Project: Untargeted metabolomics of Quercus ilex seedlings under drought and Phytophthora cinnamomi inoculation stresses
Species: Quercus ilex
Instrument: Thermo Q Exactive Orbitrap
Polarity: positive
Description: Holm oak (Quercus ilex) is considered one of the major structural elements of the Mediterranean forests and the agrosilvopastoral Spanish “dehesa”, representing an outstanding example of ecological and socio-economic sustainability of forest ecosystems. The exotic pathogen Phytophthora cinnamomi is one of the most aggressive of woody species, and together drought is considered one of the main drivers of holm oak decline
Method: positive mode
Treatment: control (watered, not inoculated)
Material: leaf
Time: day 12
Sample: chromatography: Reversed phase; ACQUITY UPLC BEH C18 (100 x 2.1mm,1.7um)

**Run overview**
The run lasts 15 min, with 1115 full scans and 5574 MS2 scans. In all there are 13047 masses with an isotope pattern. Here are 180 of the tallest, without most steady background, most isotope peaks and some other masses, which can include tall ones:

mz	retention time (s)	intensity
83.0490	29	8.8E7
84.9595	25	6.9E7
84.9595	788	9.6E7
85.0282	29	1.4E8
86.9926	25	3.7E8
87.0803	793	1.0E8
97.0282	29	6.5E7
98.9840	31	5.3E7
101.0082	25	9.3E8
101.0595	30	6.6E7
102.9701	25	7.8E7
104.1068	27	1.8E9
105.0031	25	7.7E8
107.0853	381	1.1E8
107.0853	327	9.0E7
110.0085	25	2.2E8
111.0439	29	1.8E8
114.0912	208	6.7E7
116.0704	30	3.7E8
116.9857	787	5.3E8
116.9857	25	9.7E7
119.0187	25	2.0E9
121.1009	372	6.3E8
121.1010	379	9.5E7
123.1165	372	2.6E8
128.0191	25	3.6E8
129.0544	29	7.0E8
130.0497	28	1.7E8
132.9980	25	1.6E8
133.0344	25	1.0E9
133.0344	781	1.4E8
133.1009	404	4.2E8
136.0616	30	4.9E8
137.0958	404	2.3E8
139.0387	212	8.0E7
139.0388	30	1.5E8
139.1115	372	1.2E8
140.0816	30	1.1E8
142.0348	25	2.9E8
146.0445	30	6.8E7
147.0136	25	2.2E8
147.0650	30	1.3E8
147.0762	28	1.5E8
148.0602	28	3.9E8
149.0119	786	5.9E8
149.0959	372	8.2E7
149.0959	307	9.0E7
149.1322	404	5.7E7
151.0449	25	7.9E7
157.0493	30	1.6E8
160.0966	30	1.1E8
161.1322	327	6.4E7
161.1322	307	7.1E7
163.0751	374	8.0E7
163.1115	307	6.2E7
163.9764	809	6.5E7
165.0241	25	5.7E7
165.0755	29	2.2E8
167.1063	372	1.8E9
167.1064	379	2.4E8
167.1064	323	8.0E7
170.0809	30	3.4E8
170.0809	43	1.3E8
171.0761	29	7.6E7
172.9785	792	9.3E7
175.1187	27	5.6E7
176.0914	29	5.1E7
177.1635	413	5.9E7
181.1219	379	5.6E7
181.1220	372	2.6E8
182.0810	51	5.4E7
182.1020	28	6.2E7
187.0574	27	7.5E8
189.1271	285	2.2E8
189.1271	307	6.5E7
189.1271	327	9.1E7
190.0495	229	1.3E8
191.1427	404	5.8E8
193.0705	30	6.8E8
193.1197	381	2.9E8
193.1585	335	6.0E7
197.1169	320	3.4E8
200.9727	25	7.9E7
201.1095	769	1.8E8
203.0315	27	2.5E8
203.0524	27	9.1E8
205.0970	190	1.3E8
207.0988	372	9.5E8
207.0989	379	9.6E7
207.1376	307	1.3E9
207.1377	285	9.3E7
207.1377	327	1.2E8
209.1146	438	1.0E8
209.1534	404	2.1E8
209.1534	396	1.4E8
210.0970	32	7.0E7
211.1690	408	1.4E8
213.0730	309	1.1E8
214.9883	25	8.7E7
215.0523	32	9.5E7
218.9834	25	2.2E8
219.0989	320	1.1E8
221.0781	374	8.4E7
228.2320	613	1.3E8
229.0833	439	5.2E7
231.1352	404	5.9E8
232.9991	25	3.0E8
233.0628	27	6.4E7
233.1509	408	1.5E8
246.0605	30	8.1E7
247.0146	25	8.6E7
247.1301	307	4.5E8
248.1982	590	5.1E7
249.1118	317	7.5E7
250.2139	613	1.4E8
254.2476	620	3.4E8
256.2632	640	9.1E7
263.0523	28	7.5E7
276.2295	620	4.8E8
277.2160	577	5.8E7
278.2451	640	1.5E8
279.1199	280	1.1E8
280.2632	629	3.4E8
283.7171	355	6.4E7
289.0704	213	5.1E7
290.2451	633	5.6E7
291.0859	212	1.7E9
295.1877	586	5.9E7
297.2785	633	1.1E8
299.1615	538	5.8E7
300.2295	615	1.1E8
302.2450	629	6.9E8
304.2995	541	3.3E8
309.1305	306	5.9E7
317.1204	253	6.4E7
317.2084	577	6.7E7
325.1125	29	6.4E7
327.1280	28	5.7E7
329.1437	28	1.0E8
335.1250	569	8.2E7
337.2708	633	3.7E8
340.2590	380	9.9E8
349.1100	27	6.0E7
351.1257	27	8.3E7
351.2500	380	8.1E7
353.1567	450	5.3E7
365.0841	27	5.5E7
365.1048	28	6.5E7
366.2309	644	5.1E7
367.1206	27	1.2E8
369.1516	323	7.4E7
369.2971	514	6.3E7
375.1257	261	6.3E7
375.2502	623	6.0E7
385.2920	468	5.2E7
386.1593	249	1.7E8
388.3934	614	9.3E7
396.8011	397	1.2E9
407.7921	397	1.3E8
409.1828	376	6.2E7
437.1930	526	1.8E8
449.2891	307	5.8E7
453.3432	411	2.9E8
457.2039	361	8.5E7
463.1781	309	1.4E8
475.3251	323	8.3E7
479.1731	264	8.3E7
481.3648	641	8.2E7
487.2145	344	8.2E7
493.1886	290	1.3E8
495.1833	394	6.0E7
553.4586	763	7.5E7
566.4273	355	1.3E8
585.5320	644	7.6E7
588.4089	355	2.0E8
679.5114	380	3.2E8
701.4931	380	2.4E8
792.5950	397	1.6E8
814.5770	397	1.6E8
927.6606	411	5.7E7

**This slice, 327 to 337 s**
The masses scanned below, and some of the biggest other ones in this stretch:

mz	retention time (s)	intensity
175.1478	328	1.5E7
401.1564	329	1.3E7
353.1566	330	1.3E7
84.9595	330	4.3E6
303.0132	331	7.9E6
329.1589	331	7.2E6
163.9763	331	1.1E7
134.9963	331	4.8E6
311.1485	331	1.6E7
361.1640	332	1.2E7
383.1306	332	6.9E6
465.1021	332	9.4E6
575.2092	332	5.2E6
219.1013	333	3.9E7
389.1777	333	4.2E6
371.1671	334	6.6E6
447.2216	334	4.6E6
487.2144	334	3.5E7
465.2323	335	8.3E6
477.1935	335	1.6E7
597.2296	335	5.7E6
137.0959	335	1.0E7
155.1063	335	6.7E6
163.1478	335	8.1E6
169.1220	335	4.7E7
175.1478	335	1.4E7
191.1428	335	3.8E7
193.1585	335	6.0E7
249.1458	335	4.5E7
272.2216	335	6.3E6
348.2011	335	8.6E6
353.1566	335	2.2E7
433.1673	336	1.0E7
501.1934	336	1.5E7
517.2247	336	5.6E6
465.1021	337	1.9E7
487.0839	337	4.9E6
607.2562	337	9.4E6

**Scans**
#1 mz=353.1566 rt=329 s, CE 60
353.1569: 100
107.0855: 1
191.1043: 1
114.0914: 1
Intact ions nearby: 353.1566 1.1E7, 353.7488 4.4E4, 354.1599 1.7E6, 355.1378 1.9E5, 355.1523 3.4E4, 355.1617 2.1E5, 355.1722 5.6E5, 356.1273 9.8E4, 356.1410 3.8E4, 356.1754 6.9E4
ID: Likely formula C16H26O7 ([M+Na]+, ion C16H26NaO7+). Another ion of the same compound would help confirm this.

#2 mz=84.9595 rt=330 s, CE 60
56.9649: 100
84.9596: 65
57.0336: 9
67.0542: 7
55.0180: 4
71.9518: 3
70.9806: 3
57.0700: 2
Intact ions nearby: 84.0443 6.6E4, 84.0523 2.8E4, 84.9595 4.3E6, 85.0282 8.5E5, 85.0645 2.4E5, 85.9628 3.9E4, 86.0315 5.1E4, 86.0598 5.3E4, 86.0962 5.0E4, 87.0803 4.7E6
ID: Likely inorganic or metal-containing ion.

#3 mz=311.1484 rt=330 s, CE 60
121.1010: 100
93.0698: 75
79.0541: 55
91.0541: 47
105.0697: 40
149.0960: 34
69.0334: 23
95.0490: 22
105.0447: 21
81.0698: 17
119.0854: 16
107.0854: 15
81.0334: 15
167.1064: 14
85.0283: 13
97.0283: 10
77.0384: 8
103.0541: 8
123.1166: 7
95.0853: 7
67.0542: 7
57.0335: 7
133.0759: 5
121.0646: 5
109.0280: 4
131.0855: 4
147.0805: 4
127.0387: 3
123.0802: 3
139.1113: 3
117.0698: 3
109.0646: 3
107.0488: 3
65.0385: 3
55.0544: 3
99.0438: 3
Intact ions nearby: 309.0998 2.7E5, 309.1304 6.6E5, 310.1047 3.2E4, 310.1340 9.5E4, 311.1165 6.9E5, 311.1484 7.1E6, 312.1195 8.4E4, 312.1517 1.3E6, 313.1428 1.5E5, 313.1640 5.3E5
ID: The ion is C16H23O6+.

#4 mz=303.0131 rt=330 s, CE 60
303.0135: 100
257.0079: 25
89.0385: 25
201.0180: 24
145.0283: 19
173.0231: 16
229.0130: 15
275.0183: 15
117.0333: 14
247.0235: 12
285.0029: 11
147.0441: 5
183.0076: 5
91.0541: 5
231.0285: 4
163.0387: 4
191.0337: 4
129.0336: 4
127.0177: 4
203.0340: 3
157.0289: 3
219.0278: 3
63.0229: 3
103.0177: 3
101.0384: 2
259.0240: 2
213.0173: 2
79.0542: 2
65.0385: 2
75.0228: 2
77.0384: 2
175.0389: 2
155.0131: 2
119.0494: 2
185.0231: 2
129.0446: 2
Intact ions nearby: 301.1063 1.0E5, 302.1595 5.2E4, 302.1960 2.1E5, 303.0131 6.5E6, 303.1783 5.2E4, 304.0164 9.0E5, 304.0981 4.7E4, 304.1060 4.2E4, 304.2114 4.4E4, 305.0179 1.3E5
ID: C14H6O8, seen as [M+H]+. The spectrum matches Ellagic acid, O=c1oc2c(O)c(O)cc3c(=O)oc4c(O)c(O)cc1c4c23 (MSI level 2). (Tannins)

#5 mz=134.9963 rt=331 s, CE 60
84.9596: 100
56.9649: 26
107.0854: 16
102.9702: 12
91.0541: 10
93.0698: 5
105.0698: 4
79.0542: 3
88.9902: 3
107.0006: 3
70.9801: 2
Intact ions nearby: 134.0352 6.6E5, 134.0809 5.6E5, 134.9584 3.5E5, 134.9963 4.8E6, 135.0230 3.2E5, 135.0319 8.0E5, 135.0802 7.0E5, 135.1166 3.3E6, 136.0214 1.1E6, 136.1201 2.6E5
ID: Probably not a sample metabolite as such: calcium adduct ion, CaC2H7O4+. The spectrum may be mixed.

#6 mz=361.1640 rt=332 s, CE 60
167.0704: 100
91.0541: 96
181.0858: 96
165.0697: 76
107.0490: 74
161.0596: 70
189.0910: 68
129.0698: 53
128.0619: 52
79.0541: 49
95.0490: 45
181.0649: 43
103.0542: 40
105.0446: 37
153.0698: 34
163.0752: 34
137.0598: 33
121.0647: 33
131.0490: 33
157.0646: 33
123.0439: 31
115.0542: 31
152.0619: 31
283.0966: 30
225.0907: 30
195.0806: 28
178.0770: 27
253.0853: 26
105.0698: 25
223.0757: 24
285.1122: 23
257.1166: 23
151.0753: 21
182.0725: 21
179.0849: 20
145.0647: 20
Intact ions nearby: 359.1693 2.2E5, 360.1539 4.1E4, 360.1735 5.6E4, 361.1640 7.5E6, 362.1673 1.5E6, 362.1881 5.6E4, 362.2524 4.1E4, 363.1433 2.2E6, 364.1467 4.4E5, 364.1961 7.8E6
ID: The ion is C20H25O6+.

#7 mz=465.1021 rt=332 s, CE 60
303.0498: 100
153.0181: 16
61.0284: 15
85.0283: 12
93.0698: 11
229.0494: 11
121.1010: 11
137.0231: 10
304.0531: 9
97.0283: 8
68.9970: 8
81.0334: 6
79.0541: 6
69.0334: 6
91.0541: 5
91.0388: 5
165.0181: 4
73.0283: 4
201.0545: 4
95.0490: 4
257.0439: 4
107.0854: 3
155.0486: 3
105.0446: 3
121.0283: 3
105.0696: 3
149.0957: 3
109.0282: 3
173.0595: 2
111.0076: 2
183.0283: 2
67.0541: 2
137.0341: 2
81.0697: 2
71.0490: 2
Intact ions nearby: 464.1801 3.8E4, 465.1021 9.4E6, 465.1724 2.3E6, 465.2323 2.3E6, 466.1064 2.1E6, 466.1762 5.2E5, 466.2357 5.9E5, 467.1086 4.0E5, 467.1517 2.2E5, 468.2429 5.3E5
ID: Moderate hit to Hyperoside, Oc1ccc(-c2oc3cc(O)cc(O)c3c(=O)c2OC2OC(CO)C(O)C(O)C2O)cc1O; C21H20O12 as [M+H]+. The formula is firmer than the structure. Alternative with the same formula: Isoquercitroside (O=c1c(OC2OC(C(O)CO)C(O)C2O)c(-c2ccc(O)c(O)c2)oc2cc(O)cc(O)c12).

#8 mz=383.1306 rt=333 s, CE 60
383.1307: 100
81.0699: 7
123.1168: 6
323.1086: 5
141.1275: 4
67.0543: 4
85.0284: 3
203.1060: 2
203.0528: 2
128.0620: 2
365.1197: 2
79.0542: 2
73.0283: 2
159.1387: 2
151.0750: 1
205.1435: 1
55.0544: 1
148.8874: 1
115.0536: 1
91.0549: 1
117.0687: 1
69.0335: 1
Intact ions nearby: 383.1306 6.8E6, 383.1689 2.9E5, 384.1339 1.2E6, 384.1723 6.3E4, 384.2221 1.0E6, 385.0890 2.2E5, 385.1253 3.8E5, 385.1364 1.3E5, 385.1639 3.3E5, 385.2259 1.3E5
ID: Ion formula probably C16H24NaO9+.

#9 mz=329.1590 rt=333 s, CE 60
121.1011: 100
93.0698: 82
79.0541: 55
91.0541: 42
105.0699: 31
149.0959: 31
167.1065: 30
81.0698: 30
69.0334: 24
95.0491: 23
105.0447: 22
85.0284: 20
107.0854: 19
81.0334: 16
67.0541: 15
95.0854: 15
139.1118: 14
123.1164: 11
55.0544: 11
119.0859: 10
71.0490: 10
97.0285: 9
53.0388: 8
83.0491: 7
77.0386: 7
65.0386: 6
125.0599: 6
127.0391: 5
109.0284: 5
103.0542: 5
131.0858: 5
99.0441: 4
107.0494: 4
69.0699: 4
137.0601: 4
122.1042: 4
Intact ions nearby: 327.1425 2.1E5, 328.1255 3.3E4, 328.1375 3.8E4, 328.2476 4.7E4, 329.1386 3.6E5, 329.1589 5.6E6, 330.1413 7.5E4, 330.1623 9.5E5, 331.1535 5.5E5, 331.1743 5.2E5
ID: Level 3: related to the [M+H]+ ion of [(2S,3R,4S,5S,6R)-3,4,5-trihydroxy-6-(hydroxymethyl)oxan-2-yl] (2E,6E)-8-hydroxy-2,6-dimethylocta-2,6-dienoate, CC(=CCO)CCC=C(C)C(=O)OC1OC(CO)C(O)C(O)C1O, with -H2O (-18.0106 Da). Ion formula C16H25O7+. The link is tentative.

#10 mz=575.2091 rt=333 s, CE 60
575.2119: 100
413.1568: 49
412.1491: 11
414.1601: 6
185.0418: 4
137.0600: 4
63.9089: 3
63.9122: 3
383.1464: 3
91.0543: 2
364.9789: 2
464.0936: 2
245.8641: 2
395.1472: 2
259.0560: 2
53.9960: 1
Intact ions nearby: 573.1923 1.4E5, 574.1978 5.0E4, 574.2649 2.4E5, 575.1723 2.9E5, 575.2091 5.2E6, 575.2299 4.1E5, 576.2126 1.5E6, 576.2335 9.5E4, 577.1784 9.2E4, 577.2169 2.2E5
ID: Likely formula C27H36O12 ([M+Na]+, ion C27H36NaO12+).

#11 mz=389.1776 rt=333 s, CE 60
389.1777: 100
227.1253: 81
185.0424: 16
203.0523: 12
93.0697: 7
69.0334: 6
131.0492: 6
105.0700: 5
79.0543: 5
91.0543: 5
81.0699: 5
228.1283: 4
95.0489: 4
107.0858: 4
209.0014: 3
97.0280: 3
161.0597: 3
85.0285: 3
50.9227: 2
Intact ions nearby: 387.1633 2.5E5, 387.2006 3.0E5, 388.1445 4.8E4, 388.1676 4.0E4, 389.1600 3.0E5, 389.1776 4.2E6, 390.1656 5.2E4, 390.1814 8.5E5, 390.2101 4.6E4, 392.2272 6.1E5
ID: Likely formula C16H30O9 ([M+Na]+, ion C16H30NaO9+).

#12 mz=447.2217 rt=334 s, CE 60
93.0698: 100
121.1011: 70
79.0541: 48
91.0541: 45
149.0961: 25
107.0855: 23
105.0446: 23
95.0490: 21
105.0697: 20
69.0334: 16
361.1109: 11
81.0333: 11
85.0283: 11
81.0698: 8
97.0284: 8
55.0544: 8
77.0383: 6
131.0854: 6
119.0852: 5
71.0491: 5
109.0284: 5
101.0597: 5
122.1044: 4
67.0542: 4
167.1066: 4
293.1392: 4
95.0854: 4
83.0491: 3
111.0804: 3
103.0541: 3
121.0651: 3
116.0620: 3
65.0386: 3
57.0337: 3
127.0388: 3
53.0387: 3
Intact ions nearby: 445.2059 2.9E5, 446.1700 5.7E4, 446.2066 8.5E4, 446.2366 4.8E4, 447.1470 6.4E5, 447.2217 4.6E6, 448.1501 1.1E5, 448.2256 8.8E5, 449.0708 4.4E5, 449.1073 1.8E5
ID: Likely formula C21H34O10 ([M+H]+, ion C21H35O10+). Likely class: Saccharolipids.

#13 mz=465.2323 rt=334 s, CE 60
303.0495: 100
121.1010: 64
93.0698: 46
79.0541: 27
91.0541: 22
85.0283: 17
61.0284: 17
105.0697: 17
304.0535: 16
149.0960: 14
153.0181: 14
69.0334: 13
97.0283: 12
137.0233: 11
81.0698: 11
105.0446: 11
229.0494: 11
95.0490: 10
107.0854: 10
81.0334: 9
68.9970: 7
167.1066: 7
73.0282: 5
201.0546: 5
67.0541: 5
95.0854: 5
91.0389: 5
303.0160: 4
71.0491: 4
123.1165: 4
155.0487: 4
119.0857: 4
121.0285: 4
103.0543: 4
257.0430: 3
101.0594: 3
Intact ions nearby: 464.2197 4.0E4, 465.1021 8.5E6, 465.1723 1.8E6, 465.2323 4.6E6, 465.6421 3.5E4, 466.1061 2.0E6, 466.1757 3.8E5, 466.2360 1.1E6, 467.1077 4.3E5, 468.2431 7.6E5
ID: Ion formula probably C21H37O11+. The spectrum may be mixed.

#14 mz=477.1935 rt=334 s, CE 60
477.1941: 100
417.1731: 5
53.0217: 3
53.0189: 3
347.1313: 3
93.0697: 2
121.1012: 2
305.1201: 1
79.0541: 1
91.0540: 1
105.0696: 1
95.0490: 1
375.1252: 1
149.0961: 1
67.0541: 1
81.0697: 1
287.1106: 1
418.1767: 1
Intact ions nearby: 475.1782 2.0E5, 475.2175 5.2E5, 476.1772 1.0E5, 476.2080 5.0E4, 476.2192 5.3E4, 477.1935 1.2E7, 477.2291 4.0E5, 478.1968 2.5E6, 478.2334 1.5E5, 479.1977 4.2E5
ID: Ion formula probably C19H34NaO12+.

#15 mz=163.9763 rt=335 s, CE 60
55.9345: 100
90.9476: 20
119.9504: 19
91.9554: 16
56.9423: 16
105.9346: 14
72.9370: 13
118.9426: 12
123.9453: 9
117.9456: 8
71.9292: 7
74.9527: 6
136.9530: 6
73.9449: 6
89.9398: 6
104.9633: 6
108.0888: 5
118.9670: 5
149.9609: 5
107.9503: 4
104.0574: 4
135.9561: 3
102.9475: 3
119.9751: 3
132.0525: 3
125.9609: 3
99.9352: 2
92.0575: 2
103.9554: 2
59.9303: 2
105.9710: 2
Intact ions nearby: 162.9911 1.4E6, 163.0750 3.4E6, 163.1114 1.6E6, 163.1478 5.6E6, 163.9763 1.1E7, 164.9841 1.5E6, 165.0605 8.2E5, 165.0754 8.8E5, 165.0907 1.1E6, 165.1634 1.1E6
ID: Likely inorganic or metal-containing ion.

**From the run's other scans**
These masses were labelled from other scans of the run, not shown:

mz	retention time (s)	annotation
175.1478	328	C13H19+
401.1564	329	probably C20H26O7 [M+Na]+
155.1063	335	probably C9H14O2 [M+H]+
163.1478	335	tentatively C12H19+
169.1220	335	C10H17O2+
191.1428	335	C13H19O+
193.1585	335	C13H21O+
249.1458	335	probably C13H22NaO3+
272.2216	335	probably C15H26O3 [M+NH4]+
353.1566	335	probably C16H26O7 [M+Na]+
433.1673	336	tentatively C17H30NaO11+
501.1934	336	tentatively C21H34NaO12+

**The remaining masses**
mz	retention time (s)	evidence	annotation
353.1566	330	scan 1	probably C16H26O7 [M+Na]+
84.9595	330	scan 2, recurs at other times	probably an inorganic or metal-containing ion (perhaps background, or a peak's tail)
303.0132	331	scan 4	putatively Ellagic acid, C14H6O8 [M+H]+
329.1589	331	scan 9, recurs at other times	C16H25O7+ (perhaps background, or a peak's tail)
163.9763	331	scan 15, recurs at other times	probably an inorganic or metal-containing ion (perhaps background, or a peak's tail)
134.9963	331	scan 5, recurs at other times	probably a calcium adduct ion (perhaps background, or a peak's tail)
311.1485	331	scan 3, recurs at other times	C16H23O6+ (perhaps background, or a peak's tail)
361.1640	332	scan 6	C20H25O6+
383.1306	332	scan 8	tentatively C16H24NaO9+
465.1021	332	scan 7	tentatively Hyperoside or an isomer, C21H20O12 [M+H]+
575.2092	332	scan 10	probably C27H36O12 [M+Na]+
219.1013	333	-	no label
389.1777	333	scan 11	probably C16H30O9 [M+Na]+
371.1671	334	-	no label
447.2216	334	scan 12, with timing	probably [M+H-H2O]+ of the molecule that gives 465.2323 (tentatively C21H36O11)
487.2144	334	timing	probably [M+Na]+ of the molecule that gives 465.2323 (tentatively C21H36O11)
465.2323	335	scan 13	tentatively C21H37O11+ (the spectrum may be mixed), which with 487.2144 and 447.2216 fits [M+H]+ of C21H36O11
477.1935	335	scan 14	tentatively C19H34NaO12+
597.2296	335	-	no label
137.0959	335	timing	probably [M+H-H2O]+ of the molecule that gives 155.1063 (C9H14O2)
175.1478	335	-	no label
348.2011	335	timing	probably [M+NH4]+ of the molecule that gives 353.1566 (C16H26O7)
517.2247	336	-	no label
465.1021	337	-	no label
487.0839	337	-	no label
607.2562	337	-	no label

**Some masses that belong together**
- At 335 s, 3 masses probably come from one molecule, C21H36O11: 465.2323 [M+H]+, 487.2144 [M+Na]+ and 447.2216 [M+H-H2O]+.
- At 335 s, 2 masses probably come from one molecule, C16H26O7: 353.1566 [M+Na]+ and 348.2011 [M+NH4]+.
- At 335 s, 2 masses probably come from one molecule, C9H14O2: 155.1063 [M+H]+ and 137.0959 [M+H-H2O]+.